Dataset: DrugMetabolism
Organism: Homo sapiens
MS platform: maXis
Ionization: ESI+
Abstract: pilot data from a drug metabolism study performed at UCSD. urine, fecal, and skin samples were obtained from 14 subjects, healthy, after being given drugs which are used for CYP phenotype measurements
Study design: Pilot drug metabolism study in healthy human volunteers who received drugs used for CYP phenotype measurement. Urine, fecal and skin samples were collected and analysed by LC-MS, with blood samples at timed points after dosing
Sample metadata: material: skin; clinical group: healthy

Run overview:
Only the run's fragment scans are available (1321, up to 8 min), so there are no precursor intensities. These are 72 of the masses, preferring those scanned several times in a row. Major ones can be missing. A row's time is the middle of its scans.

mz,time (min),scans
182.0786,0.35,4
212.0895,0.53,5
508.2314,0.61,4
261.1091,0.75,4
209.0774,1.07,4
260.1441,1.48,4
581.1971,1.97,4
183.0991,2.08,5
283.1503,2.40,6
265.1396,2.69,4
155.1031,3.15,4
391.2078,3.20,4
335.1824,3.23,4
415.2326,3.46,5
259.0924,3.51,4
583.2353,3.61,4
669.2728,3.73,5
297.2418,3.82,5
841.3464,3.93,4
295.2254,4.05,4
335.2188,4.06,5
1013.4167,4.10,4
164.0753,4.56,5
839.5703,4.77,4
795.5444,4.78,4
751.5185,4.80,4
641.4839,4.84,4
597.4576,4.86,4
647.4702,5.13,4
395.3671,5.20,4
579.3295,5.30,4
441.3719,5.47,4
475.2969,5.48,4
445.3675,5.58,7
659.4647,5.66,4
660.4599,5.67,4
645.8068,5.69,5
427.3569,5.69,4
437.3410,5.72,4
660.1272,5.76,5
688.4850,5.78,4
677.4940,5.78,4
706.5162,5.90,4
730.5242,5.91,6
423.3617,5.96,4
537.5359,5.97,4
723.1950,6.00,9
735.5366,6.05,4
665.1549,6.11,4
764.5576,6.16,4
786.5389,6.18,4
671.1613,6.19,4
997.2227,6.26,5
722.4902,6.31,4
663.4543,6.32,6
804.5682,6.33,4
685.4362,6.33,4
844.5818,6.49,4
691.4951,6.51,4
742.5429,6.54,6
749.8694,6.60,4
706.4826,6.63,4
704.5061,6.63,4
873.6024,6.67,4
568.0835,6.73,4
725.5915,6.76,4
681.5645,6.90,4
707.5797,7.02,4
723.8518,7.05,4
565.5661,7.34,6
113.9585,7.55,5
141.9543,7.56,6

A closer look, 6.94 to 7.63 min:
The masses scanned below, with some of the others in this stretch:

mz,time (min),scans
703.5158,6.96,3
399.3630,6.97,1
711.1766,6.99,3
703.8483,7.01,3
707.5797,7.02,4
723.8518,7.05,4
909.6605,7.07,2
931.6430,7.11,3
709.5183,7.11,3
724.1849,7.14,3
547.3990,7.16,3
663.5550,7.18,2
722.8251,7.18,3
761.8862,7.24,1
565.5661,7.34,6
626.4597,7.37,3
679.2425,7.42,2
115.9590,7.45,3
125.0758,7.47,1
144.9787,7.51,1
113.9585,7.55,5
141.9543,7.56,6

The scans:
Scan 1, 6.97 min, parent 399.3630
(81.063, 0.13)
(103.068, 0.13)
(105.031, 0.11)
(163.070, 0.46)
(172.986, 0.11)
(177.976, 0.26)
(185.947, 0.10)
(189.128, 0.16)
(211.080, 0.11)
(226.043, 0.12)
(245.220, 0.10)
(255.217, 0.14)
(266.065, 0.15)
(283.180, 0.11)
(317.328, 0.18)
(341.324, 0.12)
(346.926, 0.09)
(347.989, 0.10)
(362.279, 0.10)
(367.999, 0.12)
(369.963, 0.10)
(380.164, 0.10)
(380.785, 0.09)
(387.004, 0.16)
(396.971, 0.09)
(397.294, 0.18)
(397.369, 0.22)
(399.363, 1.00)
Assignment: Tentative composition C28H47O+. A better scan would help confirm this.

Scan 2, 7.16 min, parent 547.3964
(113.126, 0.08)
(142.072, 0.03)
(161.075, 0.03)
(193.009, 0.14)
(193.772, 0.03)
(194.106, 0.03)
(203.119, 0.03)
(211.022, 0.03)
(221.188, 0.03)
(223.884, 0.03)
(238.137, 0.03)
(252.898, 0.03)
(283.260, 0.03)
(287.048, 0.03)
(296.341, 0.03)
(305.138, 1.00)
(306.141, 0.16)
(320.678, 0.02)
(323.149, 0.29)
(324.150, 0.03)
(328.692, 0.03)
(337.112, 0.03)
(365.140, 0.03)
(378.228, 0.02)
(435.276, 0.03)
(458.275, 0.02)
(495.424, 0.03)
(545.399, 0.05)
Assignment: Likely formula C33H54O6 ([M+H]+, ion C33H55O6+). A better scan would help confirm this. Estimated probability 0.91.
Possible structures for C33H54O6 [M+H]+ (probability): Tris(2-ethylhexyl)trimellitate, CCCCC(CC)COC(=O)c1ccc(C(=O)OCC(CC)CCCC)c(C(=O)OCC(CC)CCCC)c1 (0.20) | trioctyl benzene-1,2,4-tricarboxylate, CCCCCCCCOC(=O)c1ccc(C(=O)OCCCCCCCC)c(C(=O)OCCCCCCCC)c1 (0.17) | CCCCCC(C)COC(=O)c1ccc(C(=O)OCCC(C)CCCC)c(C(=O)OCCCCC(C)CC)c1 (0.03) | trioctan-2-yl benzene-1,2,4-tricarboxylate, CCCCCCC(C)OC(=O)c1ccc(C(=O)OC(C)CCCCCC)c(C(=O)OC(C)CCCCCC)c1 (0.03) | other (0.57)
Peaks: 305.138 = C17H21O5+ | 323.149 = C17H23O6+

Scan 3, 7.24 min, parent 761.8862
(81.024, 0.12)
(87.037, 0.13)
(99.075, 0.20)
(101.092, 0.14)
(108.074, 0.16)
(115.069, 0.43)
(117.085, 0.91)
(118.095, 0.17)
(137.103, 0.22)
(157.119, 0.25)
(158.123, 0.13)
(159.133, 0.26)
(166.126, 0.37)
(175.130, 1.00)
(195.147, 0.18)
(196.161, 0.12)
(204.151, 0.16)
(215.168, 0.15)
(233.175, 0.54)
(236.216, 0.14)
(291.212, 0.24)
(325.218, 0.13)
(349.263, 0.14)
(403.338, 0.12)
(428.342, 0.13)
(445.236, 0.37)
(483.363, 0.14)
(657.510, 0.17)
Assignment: By mass alone: 118.095 C4H12N3O+. No confident formula. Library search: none.

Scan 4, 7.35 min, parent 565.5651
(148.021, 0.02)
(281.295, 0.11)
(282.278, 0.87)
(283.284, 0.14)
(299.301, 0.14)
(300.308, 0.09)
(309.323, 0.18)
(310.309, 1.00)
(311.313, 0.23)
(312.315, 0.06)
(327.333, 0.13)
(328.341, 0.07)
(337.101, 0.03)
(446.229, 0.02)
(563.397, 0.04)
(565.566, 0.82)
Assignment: Likely N-[2-(hexadecanoylamino)ethyl]octadecanamide, CCCCCCCCCCCCCCCCCC(=O)NCCNC(=O)CCCCCCCCCCCCCCC or a close isomer (C36H72N2O2, [M+H]+). Estimated probability 0.72.
Peaks: 281.295 = C18H37N2+ | 282.278 = C18H36NO+ | 299.301 = C18H39N2O+ | 309.323 = C20H41N2+ | 310.309 = C20H40NO+ | 327.333 = C20H43N2O+ | 565.566 = precursor

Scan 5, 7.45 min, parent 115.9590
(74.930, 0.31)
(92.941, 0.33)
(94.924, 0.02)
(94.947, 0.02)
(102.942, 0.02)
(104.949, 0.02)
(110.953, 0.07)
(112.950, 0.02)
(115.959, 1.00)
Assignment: Likely inorganic or metal-containing ion. Estimated probability 0.80.

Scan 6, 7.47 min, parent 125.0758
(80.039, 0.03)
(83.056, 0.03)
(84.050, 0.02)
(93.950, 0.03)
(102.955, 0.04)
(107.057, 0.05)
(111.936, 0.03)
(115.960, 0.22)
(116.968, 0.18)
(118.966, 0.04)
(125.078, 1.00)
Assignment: Likely inorganic or metal-containing ion. Estimated probability 0.80.

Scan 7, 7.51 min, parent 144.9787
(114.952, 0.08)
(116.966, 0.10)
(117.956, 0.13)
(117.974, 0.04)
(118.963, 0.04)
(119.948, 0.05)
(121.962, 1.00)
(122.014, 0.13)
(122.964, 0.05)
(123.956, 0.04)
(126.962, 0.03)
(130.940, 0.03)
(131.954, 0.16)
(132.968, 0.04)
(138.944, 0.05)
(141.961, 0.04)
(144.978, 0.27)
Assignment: Likely inorganic or metal-containing ion. A better scan would help confirm this. Estimated probability 0.72.

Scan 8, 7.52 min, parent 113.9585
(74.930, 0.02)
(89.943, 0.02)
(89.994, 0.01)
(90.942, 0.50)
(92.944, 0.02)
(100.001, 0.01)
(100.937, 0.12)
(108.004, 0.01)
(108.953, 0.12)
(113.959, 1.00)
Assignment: Likely inorganic or metal-containing ion. A better scan would help confirm this. Estimated probability 0.55.

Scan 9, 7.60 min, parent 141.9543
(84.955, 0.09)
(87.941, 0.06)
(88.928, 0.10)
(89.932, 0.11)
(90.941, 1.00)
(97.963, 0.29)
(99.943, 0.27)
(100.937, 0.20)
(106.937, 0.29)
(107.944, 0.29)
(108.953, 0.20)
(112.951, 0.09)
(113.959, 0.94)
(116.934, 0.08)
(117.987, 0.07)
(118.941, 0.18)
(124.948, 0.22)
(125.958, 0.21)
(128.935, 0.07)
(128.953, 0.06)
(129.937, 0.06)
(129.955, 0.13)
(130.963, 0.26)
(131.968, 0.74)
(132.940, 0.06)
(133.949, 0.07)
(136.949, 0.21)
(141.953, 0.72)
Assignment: Likely inorganic or metal-containing ion. Estimated probability 0.80.

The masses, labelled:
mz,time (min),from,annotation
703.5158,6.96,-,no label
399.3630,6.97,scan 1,tentatively C28H47O+
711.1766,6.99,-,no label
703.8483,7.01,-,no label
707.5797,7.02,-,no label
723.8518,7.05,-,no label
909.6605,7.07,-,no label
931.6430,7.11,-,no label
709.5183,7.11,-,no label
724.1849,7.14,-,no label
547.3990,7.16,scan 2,probably C33H54O6 [M+H]+
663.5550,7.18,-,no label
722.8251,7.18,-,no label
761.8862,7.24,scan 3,no label
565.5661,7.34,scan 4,"likely N-[2-(hexadecanoylamino)ethyl]octadecanamide or an isomer, C36H72N2O2 [M+H]+, usually a lab contaminant"
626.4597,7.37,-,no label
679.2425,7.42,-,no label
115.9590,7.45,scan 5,probably an inorganic or metal-containing ion
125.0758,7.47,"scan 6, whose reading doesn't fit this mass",no label
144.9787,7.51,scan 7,probably an inorganic or metal-containing ion
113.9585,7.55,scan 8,probably an inorganic or metal-containing ion
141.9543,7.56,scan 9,probably an inorganic or metal-containing ion